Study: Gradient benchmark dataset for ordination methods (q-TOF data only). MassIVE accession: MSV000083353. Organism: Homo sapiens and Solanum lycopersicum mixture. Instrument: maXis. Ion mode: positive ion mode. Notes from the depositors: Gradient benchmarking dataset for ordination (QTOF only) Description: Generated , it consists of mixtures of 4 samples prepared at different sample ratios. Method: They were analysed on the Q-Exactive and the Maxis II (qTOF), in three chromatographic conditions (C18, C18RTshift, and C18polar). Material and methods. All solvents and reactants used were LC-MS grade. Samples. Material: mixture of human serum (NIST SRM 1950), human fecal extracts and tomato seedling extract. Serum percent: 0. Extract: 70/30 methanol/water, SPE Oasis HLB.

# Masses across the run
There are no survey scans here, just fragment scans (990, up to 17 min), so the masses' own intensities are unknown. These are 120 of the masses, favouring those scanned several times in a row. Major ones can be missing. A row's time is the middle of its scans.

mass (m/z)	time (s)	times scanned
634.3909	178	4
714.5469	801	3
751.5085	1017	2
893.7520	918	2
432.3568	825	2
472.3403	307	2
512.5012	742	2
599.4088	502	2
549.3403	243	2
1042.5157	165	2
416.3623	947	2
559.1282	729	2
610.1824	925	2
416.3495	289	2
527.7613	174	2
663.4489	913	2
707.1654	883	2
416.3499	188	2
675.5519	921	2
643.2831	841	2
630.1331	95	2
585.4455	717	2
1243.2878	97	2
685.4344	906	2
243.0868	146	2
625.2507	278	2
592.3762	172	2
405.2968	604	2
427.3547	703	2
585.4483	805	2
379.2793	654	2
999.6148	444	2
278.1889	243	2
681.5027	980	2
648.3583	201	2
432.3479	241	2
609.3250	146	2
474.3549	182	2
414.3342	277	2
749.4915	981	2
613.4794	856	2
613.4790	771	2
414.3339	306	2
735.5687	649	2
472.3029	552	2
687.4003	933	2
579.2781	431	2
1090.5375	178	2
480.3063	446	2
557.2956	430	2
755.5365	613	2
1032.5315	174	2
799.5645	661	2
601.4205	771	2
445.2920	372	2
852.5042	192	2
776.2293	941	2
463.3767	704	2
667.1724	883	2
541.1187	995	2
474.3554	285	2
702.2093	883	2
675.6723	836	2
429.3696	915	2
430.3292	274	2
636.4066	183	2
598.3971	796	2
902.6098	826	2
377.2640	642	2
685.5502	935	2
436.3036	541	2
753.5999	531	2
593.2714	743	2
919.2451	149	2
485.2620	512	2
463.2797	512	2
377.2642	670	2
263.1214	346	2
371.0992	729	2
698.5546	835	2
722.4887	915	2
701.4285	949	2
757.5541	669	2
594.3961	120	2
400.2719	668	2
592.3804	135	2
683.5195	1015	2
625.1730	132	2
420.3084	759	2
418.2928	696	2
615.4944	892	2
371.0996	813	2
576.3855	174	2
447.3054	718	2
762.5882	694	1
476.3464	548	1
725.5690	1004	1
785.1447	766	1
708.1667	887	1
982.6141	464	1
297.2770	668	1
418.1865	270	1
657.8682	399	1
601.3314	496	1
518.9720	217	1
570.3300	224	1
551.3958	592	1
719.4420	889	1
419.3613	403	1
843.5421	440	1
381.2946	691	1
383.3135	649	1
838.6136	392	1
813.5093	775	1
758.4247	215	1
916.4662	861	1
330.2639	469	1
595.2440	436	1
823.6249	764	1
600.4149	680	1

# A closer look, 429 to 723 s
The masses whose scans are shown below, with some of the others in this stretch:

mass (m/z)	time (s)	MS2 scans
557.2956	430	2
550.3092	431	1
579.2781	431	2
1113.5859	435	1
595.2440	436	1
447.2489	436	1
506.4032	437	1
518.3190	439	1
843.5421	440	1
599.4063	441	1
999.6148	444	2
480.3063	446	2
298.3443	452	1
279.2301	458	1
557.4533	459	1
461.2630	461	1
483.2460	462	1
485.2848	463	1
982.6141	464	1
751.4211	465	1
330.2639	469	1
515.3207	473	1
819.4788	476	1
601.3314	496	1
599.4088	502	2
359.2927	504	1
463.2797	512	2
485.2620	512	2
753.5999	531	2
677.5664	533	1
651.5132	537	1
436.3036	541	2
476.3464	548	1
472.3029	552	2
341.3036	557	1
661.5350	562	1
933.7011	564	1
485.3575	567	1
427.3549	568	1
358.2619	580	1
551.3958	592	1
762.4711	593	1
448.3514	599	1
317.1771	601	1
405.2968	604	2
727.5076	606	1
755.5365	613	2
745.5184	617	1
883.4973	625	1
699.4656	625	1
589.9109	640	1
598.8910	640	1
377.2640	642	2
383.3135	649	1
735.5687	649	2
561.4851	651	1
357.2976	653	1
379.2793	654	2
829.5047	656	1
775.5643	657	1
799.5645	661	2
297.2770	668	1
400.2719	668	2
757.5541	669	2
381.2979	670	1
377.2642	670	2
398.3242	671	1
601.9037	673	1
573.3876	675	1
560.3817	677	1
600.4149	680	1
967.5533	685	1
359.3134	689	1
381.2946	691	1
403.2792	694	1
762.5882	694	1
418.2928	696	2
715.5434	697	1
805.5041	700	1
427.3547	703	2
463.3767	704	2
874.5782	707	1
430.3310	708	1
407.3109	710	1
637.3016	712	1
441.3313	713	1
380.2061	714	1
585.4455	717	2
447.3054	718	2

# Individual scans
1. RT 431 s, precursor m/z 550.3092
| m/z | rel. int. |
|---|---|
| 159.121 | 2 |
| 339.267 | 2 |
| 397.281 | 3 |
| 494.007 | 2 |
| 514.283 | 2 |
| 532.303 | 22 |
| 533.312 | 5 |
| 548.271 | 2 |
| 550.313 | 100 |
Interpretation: Ion C31H45NNaO6+, likely [M+Na]+ of C31H45NO6; structure open. (p = 0.94).
Structure candidates for C31H45NO6 [M+Na]+, most likely first: CC(CCC(=O)Nc1ccc(O)c(C(=O)O)c1)C1CCC2C3C(O)CC4CC(O)CCC4(C)C3CCC12C: 0.11; CC(CCC(=O)Nc1ccc(O)c(C(=O)O)c1)C1CCC2C3CCC4CC(O)CCC4(C)C3CC(O)C12C (in silico): 0.11; CC(CCC(=O)c1ccc(O)c(C(=O)O)c1N)C1CCC2C3C(O)CC4CC(O)CCC4(C)C3CCC12C: 0.03; not listed: 0.75
Assigned peaks: 532.303: C31H43NNaO5+; 533.312: C31H44NNaO5+•; 550.313: C31H45NNaO6+ precursor

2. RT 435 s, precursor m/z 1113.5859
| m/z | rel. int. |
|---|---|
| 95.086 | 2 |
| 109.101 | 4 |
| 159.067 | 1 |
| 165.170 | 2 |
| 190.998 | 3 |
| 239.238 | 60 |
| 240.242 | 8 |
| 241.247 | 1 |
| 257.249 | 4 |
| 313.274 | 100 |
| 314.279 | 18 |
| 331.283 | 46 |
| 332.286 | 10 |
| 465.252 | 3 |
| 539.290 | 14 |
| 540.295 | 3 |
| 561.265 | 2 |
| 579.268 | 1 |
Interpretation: Tentatively the lipid SQMG 16:0 (C25H48O11S, [2M+H]+). This ion alone may not settle the call. (p = 0.60).
Assigned peaks: 239.238: C16H31O+; 257.249: C16H33O2+; 313.274: C19H37O3+; 331.283: C19H39O4+

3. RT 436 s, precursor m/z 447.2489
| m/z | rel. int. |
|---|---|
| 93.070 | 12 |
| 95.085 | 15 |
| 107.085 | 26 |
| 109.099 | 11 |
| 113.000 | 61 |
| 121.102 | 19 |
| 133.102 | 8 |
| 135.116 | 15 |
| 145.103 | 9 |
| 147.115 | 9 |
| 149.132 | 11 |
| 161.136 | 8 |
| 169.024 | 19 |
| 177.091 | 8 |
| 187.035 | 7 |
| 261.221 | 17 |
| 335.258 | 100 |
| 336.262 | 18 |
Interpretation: Ion C22H40O7P+, likely [M+H]+ of C22H39O7P; structure open. (p = 0.96).
Structure candidates for C22H39O7P [M+H]+, most likely first: CCC=CCC=CCC=CCCCCCCCC(=O)OCC(O)COP(=O)(O)OC (in silico): 0.11; CCC=CCC=CCC=CCCCCCCCC(=O)OC(CO)COP(=O)(O)OC (in silico): 0.04; not listed: 0.85
Assigned peaks: 93.070: C7H9+; 95.085: C7H11+; 107.085: C8H11+; 113.000: CH6O4P+; 121.102: C9H13+; 135.116: C10H15+; 149.132: C11H17+; 177.091: C11H13O2+; 261.221: C18H29O+; 335.258: C21H35O3+

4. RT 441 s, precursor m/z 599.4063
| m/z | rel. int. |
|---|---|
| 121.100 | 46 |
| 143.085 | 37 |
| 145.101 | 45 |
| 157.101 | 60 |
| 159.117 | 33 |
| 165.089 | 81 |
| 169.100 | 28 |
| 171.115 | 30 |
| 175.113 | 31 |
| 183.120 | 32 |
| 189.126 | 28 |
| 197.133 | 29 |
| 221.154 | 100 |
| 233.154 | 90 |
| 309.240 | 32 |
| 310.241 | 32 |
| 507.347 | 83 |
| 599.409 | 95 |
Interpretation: The ion is C40H55O4+. (p = 0.96).
Assigned peaks: 121.100: C9H13+; 143.085: C11H11+; 145.101: C11H13+; 157.101: C12H13+; 159.117: C12H15+; 169.100: C13H13+; 189.126: C13H17O+; 197.133: C15H17+; 221.154: C14H21O2+; 233.154: C15H21O2+; 507.347: C33H47O4+; 599.409: C40H55O4+ precursor

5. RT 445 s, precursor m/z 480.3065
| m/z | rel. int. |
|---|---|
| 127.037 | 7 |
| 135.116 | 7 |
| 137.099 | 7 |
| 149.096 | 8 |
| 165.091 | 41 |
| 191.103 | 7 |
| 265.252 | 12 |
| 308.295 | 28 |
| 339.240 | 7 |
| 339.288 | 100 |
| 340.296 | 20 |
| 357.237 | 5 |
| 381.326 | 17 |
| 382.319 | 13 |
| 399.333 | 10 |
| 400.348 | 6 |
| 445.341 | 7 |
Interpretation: [M+H]+ of LPE 18:1, C23H46NO7P (rule-based lipid annotation).
Assigned peaks: 135.116: C10H15+; 149.096: C10H13O+; 165.091: C10H13O2+; 265.252: C18H33O+; 308.295: C20H38NO+; 339.288: C21H39O3+

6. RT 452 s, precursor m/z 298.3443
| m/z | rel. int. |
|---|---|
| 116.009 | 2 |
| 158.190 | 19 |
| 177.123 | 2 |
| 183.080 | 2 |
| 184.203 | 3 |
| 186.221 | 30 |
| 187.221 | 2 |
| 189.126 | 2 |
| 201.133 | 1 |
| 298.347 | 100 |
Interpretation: The ion is C20H44N+. (p = 1.00).
Assigned peaks: 158.190: C10H24N+; 186.221: C12H28N+; 298.347: C20H44N+ precursor

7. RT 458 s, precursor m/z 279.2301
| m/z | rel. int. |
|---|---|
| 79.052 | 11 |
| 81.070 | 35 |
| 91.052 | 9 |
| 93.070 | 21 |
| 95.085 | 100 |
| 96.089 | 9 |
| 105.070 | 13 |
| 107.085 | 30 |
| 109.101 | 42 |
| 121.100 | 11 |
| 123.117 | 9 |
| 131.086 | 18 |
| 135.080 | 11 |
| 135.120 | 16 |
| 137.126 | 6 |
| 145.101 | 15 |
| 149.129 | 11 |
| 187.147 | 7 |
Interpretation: Probably FA 18:3, C18H30O2, as [M+H]+. (p = 0.79).
Assigned peaks: 81.070: C6H9+; 93.070: C7H9+; 95.085: C7H11+; 105.070: C8H9+; 107.085: C8H11+; 109.101: C8H13+; 121.100: C9H13+; 123.117: C9H15+; 131.086: C10H11+; 135.080: C9H11O+; 145.101: C11H13+

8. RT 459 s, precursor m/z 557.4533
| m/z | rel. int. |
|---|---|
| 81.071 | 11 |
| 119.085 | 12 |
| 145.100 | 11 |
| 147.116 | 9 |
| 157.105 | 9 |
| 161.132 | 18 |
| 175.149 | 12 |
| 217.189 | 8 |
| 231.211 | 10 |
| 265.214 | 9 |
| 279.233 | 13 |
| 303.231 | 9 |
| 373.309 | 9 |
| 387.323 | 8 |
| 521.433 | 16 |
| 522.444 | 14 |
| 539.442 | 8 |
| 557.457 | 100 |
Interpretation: Appears at about the same time as scan 7, and the two masses fit one molecule, C18H30O2, as [M+H]+ there and [2M+H]+ here. So this ion is probably C36H61O4+.
Assigned peaks: 119.085: C9H11+; 145.100: C11H13+; 147.116: C11H15+; 161.132: C12H17+; 175.149: C13H19+; 231.211: C17H27+; 279.233: C18H31O2+; 303.231: C20H31O2+; 373.309: C25H41O2+; 387.323: C26H43O2+; 521.433: C36H57O2+; 522.444: C36H58O2+•; 557.457: C36H61O4+ precursor

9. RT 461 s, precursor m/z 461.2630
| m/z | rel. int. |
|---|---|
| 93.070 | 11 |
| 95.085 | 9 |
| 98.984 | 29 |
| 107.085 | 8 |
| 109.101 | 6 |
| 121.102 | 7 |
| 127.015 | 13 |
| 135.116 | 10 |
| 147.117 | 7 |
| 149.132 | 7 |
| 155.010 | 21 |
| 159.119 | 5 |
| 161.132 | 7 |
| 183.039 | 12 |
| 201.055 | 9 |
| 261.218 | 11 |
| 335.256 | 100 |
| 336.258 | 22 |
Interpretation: [M+H]+ of C23H41O7P; a weak lead is CCC=CCC=CCC=CCCCCCCCC(=O)OCC(O)COP(=O)(O)OCC or something close to it. (p = 0.52).
Structure candidates for C23H41O7P [M+H]+, most likely first: CCC=CCC=CCC=CCCCCCCCC(=O)OCC(O)COP(=O)(O)OCC: 0.30; CCC=CCC=CCC=CCCCCCCCC(=O)OC(CO)COP(=O)(O)OCC (in silico): 0.04; not listed: 0.66
Assigned peaks: 93.070: C7H9+; 95.085: C7H11+; 98.984: H4O4P+; 107.085: C8H11+; 109.101: C8H13+; 121.102: C9H13+; 127.015: C2H8O4P+; 135.116: C10H15+; 147.117: C11H15+; 149.132: C11H17+; 155.010: C3H8O5P+; 161.132: C12H17+; 201.055: C12H9O3+; 335.256: C21H35O3+

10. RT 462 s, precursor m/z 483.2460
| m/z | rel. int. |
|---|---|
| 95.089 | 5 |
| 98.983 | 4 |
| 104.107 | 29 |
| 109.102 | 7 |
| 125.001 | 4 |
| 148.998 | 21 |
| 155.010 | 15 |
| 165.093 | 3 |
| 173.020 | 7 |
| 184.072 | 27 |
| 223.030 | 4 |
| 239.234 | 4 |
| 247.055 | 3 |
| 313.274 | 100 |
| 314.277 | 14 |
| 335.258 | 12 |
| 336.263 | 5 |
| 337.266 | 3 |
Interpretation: Elutes with scan 9, and the two masses fit one molecule, C23H41O7P, as [M+H]+ there and [M+Na]+ here. So this ion is probably C23H41NaO7P+.
Structure candidates for C23H41O7P [M+Na]+, most likely first: CCC=CCC=CCC=CCCCCCCCC(=O)OCC(O)COP(=O)(O)OCC: 0.49; not listed: 0.51
Assigned peaks: 148.998: C2H7NaO4P+; 313.274: C19H37O3+; 335.258: C21H35O3+

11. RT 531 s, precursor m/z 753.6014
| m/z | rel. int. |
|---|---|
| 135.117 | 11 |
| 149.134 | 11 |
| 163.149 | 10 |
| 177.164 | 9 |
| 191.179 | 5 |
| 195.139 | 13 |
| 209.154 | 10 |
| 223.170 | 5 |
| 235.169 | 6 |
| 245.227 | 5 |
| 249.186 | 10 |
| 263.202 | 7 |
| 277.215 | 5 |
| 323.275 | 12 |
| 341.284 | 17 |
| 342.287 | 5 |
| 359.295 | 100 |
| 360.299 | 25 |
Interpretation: The ion is C48H81O6+. (p = 1.00).
Assigned peaks: 135.117: C10H15+; 163.149: C12H19+; 177.164: C13H21+; 191.179: C14H23+; 209.154: C13H21O2+; 223.170: C14H23O2+; 235.169: C15H23O2+; 245.227: C18H29+; 277.215: C18H29O2+; 341.284: C24H37O+; 359.295: C24H39O2+

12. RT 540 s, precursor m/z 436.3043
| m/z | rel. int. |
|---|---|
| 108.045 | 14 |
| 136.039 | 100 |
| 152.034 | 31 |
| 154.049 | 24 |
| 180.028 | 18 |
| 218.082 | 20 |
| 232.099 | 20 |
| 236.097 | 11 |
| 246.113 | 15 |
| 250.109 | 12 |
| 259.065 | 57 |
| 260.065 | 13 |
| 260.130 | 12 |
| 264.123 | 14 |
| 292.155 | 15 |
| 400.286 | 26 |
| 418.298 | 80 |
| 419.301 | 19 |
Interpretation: Ion C25H42NO5+, likely [M+H]+ of C25H41NO5; structure open. (p = 0.96). Likely class: Benzene and substituted derivatives.
Structure candidates for C25H41NO5 [M+H]+, most likely first: CCCCCCC(O)CCCCCCCCCCC(=O)Nc1ccc(O)c(C(=O)O)c1 (in silico): 0.21; not listed: 0.79
Assigned peaks: 108.045: C6H6NO+; 136.039: C7H6NO2+; 152.034: C7H6NO3+; 154.049: C7H8NO3+; 180.028: C8H6NO4+; 218.082: C12H12NO3+; 264.123: C14H18NO4+; 292.155: C16H22NO4+; 400.286: C25H38NO3+

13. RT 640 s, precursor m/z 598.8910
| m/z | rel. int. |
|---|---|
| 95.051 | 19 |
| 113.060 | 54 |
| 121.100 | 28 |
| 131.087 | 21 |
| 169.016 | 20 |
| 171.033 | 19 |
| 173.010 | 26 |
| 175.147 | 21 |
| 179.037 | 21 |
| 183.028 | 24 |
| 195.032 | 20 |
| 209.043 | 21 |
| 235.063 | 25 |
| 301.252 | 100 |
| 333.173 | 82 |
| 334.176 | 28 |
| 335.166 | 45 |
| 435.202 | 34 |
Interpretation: Small ions: 121.100 C9H13+, 113.060 C6H9O2+.

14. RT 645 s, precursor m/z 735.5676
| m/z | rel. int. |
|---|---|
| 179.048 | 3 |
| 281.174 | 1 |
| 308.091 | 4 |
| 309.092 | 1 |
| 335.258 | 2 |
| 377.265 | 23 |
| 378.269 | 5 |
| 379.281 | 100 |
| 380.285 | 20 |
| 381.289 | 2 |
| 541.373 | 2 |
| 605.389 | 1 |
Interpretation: The ion is C42H80NaO8+. (p = 0.91).
Assigned peaks: 377.265: C21H38NaO4+; 379.281: C21H40NaO4+

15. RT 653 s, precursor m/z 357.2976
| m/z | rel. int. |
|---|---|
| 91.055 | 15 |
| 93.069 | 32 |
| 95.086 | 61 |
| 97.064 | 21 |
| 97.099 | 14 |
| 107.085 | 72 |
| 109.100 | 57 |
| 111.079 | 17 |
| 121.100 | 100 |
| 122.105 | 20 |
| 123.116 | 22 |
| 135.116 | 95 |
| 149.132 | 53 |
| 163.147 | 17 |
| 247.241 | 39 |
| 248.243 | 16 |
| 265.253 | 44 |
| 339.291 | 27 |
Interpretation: [M+H]+ of C21H40O4. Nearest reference: MG 18:1; the fit is partial.
Assigned peaks: 93.069: C7H9+; 95.086: C7H11+; 97.064: C6H9O+; 107.085: C8H11+; 111.079: C7H11O+; 121.100: C9H13+; 123.116: C9H15+; 135.116: C10H15+; 149.132: C11H17+; 163.147: C12H19+; 247.241: C18H31+; 265.253: C18H33O+

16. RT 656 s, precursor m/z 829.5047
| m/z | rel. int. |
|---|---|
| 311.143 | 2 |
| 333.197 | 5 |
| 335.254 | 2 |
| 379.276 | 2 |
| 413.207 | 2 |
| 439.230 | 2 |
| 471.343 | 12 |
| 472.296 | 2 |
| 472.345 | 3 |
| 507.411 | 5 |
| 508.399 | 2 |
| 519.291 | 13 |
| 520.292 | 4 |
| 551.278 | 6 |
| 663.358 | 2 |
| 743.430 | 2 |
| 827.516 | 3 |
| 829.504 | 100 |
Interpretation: Unknown.

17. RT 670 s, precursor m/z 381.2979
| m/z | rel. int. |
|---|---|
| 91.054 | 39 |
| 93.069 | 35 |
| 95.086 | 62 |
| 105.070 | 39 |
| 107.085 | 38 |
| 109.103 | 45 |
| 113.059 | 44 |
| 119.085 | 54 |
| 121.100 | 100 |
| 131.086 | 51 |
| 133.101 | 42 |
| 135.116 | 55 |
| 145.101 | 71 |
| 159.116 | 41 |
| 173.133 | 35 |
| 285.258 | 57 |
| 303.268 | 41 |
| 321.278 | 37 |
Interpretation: Ion C23H41O4+, likely [M+H]+ of C23H40O4; structure open. (p = 0.70).
Assigned peaks: 91.054: C7H7+; 93.069: C7H9+; 95.086: C7H11+; 105.070: C8H9+; 107.085: C8H11+; 113.059: C6H9O2+; 119.085: C9H11+; 121.100: C9H13+; 131.086: C10H11+; 133.101: C10H13+; 135.116: C10H15+; 145.101: C11H13+; 159.116: C12H15+; 173.133: C13H17+; 285.258: C21H33+; 303.268: C21H35O+; 321.278: C21H37O2+

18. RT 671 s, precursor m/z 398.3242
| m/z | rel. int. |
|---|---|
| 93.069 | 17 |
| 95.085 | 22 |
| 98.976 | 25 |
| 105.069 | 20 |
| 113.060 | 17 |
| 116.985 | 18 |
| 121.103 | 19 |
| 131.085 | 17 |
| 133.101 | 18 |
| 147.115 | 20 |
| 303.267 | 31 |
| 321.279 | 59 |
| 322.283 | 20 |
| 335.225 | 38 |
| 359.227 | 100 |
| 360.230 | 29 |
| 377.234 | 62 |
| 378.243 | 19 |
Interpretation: Comes out with scan 17, and the two masses fit one molecule, C23H40O4, as [M+H]+ there and [M+NH4]+ here. That would make the ion C23H44NO4+.

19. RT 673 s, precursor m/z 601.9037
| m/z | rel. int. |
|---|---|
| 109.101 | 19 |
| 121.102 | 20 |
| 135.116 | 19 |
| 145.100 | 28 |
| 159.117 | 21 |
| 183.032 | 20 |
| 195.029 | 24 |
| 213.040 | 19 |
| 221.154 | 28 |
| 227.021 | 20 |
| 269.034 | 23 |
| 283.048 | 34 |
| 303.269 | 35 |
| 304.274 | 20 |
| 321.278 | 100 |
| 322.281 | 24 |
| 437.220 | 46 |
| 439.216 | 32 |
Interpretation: Small ions: 159.117 C12H15+, 145.100 C11H13+, 135.116 C10H15+, 109.101 C8H13+.

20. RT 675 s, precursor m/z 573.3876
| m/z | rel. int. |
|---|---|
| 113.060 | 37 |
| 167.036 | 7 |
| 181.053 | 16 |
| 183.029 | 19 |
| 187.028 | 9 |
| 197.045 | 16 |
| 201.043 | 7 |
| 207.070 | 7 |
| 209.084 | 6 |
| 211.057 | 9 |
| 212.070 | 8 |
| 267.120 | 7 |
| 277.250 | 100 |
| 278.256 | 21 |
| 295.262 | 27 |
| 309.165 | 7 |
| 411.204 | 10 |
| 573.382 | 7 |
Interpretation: Small ions: 113.060 C6H9O2+.

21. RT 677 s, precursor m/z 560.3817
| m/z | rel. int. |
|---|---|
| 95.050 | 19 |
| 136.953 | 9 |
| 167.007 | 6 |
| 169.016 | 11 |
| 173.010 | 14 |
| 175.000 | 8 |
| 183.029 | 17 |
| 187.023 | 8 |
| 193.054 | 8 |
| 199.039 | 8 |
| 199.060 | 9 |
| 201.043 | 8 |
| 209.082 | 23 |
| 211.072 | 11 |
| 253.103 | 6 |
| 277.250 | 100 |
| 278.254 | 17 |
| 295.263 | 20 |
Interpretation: Small ions: 95.050 C6H7O+.

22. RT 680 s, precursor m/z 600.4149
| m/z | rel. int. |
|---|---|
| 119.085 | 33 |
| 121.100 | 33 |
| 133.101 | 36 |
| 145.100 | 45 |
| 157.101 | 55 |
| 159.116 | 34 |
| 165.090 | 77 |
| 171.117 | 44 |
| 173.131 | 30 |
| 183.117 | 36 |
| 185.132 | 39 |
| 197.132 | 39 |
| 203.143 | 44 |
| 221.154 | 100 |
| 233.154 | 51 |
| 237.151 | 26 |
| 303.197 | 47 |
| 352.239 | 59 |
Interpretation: Formula candidates: C36H59NO4P+ 0.14. Small ions: 171.117 C13H15+, 159.116 C12H15+, 157.101 C12H13+, 145.100 C11H13+, 133.101 C10H13+, 121.100 C9H13+, 119.085 C9H11+.

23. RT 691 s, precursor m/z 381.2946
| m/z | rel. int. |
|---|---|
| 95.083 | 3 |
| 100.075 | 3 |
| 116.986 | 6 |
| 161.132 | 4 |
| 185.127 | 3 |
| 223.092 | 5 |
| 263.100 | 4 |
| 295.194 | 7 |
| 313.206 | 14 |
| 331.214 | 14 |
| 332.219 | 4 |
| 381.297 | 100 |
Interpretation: The ion is C21H42NaO4+. This ion alone may not settle the call.

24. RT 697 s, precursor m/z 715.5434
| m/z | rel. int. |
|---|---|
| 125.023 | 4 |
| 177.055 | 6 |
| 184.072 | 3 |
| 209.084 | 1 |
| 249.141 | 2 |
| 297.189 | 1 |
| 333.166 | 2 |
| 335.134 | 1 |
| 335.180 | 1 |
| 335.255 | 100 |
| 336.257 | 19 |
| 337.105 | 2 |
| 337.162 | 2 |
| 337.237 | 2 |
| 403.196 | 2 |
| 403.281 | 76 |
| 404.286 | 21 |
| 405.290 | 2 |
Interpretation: Formula candidates: C39H75N2O9+ 0.22.

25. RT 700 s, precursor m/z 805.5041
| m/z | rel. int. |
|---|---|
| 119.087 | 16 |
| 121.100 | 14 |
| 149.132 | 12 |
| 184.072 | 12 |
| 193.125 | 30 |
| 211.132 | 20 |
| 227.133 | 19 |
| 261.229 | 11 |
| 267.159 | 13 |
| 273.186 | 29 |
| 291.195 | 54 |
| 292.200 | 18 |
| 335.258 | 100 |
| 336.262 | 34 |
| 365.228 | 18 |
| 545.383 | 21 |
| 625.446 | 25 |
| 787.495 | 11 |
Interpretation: Mass differences fit H2O to 787.495, C6H12O6 to 625.446. Small ions: 149.132 C11H17+, 121.100 C9H13+.

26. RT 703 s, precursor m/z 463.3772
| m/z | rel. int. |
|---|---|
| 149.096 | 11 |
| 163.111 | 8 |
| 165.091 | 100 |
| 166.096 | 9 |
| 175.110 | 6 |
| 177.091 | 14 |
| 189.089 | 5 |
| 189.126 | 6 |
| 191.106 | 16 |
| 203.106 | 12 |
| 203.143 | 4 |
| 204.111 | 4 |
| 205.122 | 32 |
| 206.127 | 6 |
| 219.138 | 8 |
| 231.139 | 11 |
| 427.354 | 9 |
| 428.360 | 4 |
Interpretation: Ion C29H51O4+, likely [M+H]+ of C29H50O4; structure open. (p = 0.97).
Structure candidates for C29H50O4 [M+H]+, most likely first: Cc1c(C)c2c(c(C)c1O)CCC(C)(CCCC(C)CCCC(C)(O)CCCC(C)(C)O)O2: 0.22; Cc1c(C)c2c(c(C)c1O)CCC(C)(CCCC(C)CC(O)CC(C)CCCC(C)(C)O)O2: 0.05; CC1=C(C)C(=O)C(CCC(C)(O)CCCC(C)CCCC(C)CCCC(C)CO)=C(C)C1=O: 0.04; not listed: 0.69
Assigned peaks: 149.096: C10H13O+; 163.111: C11H15O+; 165.091: C10H13O2+; 177.091: C11H13O2+; 189.126: C13H17O+; 191.106: C12H15O2+; 203.106: C13H15O2+; 203.143: C14H19O+; 205.122: C13H17O2+; 219.138: C14H19O2+

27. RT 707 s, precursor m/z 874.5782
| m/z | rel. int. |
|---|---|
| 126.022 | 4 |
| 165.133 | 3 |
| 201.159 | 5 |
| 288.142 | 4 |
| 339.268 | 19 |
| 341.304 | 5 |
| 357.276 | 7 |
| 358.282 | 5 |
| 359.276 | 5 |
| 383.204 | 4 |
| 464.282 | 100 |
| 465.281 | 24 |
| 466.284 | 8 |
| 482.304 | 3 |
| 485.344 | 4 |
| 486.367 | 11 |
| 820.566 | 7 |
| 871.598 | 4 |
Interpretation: Ion C50H84NO9S+, likely [M+H]+ of C50H83NO9S; structure open. (p = 0.86).
Structure candidates for C50H83NO9S [M+H]+, most likely first: CC(CCC(=O)OC1CCC2(C)C(CCC3C2CC(O)C2(C)C(C(C)CCC(=O)NCCS(=O)(=O)O)CCC32)C1)C1CCC2C3C(O)CC4CC(O)CCC4(C)C3CCC12C: 0.21; CC(CCC(=O)OC1CCC2(C)C(C1)CC(O)C1C2CCC2(C)C(C(C)CCC(=O)NCCS(=O)(=O)O)CCC12)C1CCC2C3C(O)CC4CC(O)CCC4(C)C3CCC12C: 0.15; CC(CCC(=O)OC1CCC2(C)C(CCC3C2CC(O)C2(C)C(C(C)CCC(=O)NCCS(=O)(=O)O)CCC32)C1)C1CCC2C3CCC4CC(O)CCC4(C)C3CC(O)C12C (in silico): 0.04; CC(CCC(=O)OC1CC2CC(O)CCC2(C)C2CCC3(C)C(C(C)CCC(=O)NCCS(=O)(=O)O)CCC3C12)C1CCC2C3C(O)CC4CC(O)CCC4(C)C3CCC12C: 0.03; not listed: 0.57
Assigned peaks: 126.022: C2H8NO3S+; 288.142: C17H22NOS+; 339.268: C24H35O+; 341.304: C21H41O3+; 359.276: C24H39S+; 464.282: C26H42NO4S+; 465.281: C30H41O2S+; 485.344: C31H49O2S+; 486.367: C31H50O4+•

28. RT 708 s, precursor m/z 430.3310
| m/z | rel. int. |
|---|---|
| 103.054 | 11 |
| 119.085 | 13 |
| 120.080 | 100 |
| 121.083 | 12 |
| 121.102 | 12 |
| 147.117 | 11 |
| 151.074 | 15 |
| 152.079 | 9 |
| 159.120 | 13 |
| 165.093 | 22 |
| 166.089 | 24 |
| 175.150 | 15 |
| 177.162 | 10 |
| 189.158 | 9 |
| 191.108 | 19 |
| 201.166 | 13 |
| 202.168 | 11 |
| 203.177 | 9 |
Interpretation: Best ion formula, uncertain: C27H44NO3+.

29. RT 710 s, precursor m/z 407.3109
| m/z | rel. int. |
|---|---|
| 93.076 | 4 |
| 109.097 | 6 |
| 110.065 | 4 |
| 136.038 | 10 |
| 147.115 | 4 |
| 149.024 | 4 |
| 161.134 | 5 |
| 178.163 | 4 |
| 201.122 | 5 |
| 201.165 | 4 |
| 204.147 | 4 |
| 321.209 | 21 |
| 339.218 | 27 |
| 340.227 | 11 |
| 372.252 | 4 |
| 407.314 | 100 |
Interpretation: The ion is C23H44NaO4+. This ion alone may not settle the call.

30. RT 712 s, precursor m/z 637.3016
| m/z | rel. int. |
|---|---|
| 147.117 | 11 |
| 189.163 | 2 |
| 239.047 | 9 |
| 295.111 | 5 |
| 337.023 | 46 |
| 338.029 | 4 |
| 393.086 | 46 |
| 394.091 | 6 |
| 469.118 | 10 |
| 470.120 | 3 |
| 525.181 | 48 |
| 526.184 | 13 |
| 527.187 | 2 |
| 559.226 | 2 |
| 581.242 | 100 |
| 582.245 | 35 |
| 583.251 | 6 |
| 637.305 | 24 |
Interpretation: Best ion formula, uncertain: C33H51O8P2+. (p = 0.58).
Structure candidates for C33H50O8P2 [M+H]+, most likely first: CC(C)(C)c1ccc(OP2(=O)OCC3(CO2)COP(=O)(Oc2ccc(C(C)(C)C)cc2C(C)(C)C)OC3)c(C(C)(C)C)c1: 0.47; not listed: 0.53
Assigned peaks: 147.117: C11H15+; 239.047: C11H12O4P+; 295.111: C22H15O+; 337.023: C11H15O8P2+; 393.086: C15H23O8P2+; 469.118: C21H27O8P2+; 525.181: C25H35O8P2+; 581.242: C29H43O8P2+; 637.305: C33H51O8P2+ precursor

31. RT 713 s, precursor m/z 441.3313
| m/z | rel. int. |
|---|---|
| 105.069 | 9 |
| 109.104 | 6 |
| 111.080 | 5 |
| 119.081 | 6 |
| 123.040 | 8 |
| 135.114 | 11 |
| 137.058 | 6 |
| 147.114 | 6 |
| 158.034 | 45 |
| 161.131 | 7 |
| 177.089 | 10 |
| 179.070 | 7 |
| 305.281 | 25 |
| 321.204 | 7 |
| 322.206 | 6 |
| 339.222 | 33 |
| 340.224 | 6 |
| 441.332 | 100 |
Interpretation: Best ion formula, uncertain: C27H46NaO3+. (p = 0.56).
Structure candidates for C27H46O3 [M+Na]+, most likely first: CC(C)CCCC(C)C1CCC2C3C=CC4(OO)CC(O)CCC4(C)C3CCC12C: 0.06; cholestan-6-oxo-3,5-diol (LMST01010126), CC(C)CCCC(C)C1CCC2C3CC(=O)C4(O)CC(O)CCC4(C)C3CCC12C: 0.04; not listed: 0.90
Assigned peaks: 105.069: C8H9+; 111.080: C7H11O+; 137.058: C6H10NaO2+; 158.034: C8H7NaO2+•; 177.089: C9H14NaO2+; 179.070: C10H11O3+; 305.281: C19H38NaO+; 441.332: C27H46NaO3+ precursor

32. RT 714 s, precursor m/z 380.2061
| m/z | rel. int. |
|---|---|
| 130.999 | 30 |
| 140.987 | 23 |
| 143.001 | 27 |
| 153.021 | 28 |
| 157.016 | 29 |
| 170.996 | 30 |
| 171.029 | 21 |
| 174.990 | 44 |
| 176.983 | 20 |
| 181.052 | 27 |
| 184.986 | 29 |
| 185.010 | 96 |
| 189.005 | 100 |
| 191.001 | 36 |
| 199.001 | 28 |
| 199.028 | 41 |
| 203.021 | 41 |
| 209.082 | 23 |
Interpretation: Likely metal adduct ion. (p = 0.60)

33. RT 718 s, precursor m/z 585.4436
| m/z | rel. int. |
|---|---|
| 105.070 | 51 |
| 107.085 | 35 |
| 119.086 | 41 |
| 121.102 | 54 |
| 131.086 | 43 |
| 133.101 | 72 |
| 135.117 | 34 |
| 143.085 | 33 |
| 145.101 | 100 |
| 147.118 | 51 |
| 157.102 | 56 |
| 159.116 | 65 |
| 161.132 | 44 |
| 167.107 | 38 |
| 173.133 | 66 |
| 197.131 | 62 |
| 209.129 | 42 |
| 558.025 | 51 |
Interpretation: Small ions: 173.133 C13H17+, 161.132 C12H17+, 159.116 C12H15+, 157.102 C12H13+, 145.101 C11H13+, 143.085 C11H11+, 135.117 C10H15+, 133.101 C10H13+, 131.086 C10H11+, 121.102 C9H13+, 119.086 C9H11+, 107.085 C8H11+, 105.070 C8H9+.

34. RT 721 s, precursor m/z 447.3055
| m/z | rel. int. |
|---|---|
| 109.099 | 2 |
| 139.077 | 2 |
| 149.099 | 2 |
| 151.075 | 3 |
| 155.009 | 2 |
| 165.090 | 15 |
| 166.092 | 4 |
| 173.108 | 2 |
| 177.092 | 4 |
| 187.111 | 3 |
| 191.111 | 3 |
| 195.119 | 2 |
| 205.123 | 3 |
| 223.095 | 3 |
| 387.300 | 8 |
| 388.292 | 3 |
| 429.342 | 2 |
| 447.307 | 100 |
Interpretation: Best ion formula, uncertain: C25H44NaO5+. This ion alone may not settle the call.

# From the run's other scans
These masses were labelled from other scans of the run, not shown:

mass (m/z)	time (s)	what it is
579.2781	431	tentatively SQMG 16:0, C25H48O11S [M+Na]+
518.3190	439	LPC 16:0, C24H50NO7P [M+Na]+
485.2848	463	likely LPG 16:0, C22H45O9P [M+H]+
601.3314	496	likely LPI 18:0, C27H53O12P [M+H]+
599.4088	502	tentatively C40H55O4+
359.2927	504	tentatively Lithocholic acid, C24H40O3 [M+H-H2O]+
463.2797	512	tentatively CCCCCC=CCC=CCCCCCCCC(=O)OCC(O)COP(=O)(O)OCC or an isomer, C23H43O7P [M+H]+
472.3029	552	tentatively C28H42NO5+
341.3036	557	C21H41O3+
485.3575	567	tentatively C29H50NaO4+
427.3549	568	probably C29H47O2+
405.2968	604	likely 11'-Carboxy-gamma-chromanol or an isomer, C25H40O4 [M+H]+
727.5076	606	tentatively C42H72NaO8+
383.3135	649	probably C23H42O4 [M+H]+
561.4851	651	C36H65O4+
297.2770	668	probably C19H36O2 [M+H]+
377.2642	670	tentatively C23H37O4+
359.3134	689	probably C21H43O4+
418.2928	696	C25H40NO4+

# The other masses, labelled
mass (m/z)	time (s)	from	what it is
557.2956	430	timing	probably [M+H]+ of the molecule that gives 579.2781 (tentatively SQMG 16:0)
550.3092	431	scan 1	probably C31H45NO6 [M+Na]+
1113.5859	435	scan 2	tentatively SQMG 16:0, C25H48O11S [2M+H]+
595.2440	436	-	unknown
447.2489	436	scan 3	probably C22H39O7P [M+H]+
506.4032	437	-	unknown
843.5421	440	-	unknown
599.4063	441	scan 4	C40H55O4+
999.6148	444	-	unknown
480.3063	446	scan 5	LPE 18:1, C23H46NO7P [M+H]+
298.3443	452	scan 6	C20H44N+
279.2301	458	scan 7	likely FA 18:3, C18H30O2 [M+H]+
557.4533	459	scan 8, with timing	probably [2M+H]+ of the molecule that gives 279.2301 (likely FA 18:3)
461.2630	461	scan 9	tentatively CCC=CCC=CCC=CCCCCCCCC(=O)OCC(O)COP(=O)(O)OCC or an isomer, C23H41O7P [M+H]+
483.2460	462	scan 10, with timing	probably [M+Na]+ of the molecule that gives 461.2630 (tentatively CCC=CCC=CCC=CCCCCCCCC(=O)OCC(O)COP(=O)(O)OCC or an isomer)
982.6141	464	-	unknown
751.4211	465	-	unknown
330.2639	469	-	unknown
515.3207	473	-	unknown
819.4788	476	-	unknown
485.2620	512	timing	probably [M+Na]+ of the molecule that gives 463.2797 (tentatively CCCCCC=CCC=CCCCCCCCC(=O)OCC(O)COP(=O)(O)OCC or an isomer)
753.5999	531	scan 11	C48H81O6+
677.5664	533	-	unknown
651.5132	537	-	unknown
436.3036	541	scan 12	probably C25H41NO5 [M+H]+
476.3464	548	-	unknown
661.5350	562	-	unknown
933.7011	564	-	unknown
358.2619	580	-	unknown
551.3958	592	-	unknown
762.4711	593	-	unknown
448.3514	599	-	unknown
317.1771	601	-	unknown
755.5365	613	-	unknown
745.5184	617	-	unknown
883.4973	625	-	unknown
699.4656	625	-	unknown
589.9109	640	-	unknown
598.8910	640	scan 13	unknown
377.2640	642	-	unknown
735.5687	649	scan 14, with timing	probably [2M+Na]+ of the molecule that gives 357.2976 (tentatively MG 18:1 or an isomer)
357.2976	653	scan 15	tentatively MG 18:1 or an isomer, C21H40O4 [M+H]+
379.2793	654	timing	probably [M+Na]+ of the molecule that gives 357.2976 (tentatively MG 18:1 or an isomer)
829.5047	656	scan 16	unknown
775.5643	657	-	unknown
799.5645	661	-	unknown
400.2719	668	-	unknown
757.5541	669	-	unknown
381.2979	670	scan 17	probably C23H40O4 [M+H]+
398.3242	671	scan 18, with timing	probably [M+NH4]+ of the molecule that gives 381.2979 (C23H40O4)
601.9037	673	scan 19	unknown
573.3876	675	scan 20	unknown
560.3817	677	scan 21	unknown
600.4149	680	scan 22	unknown
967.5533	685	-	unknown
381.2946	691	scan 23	probably C21H42NaO4+
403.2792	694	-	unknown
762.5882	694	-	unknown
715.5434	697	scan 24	unknown
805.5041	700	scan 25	unknown
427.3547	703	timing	probably [M+H-2H2O]+ of the molecule that gives 463.3767 (C29H50O4)
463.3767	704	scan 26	probably C29H50O4 [M+H]+
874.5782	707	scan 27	probably C50H83NO9S [M+H]+
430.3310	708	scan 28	tentatively C27H44NO3+
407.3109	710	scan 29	probably C23H44NaO4+
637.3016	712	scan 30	tentatively C33H51O8P2+
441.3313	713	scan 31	tentatively C27H46NaO3+
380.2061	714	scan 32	probably a metal adduct ion
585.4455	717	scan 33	unknown
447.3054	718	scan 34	tentatively C25H44NaO5+

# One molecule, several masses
- At 431 s, 2 masses probably come from one molecule, tentatively SQMG 16:0 (C25H48O11S): 579.2781 [M+Na]+ and 557.2956 [M+H]+.
- At 458 s, 2 masses probably come from one molecule, likely FA 18:3 (C18H30O2): 279.2301 [M+H]+ and 557.4533 [2M+H]+.
- At 461 s, 2 masses probably come from one molecule, tentatively CCC=CCC=CCC=CCCCCCCCC(=O)OCC(O)COP(=O)(O)OCC or an isomer (C23H41O7P): 461.2630 [M+H]+ and 483.2460 [M+Na]+.
- At 512 s, 2 masses probably come from one molecule, tentatively CCCCCC=CCC=CCCCCCCCC(=O)OCC(O)COP(=O)(O)OCC or an isomer (C23H43O7P): 463.2797 [M+H]+ and 485.2620 [M+Na]+.
- At 653 s, 3 masses probably come from one molecule, tentatively MG 18:1 or an isomer (C21H40O4): 357.2976 [M+H]+, 379.2793 [M+Na]+ and 735.5687 [2M+Na]+.
- At 670 s, 2 masses probably come from one molecule, C23H40O4: 381.2979 [M+H]+ and 398.3242 [M+NH4]+.
- At 704 s, 2 masses probably come from one molecule, C29H50O4: 463.3767 [M+H]+ and 427.3547 [M+H-2H2O]+.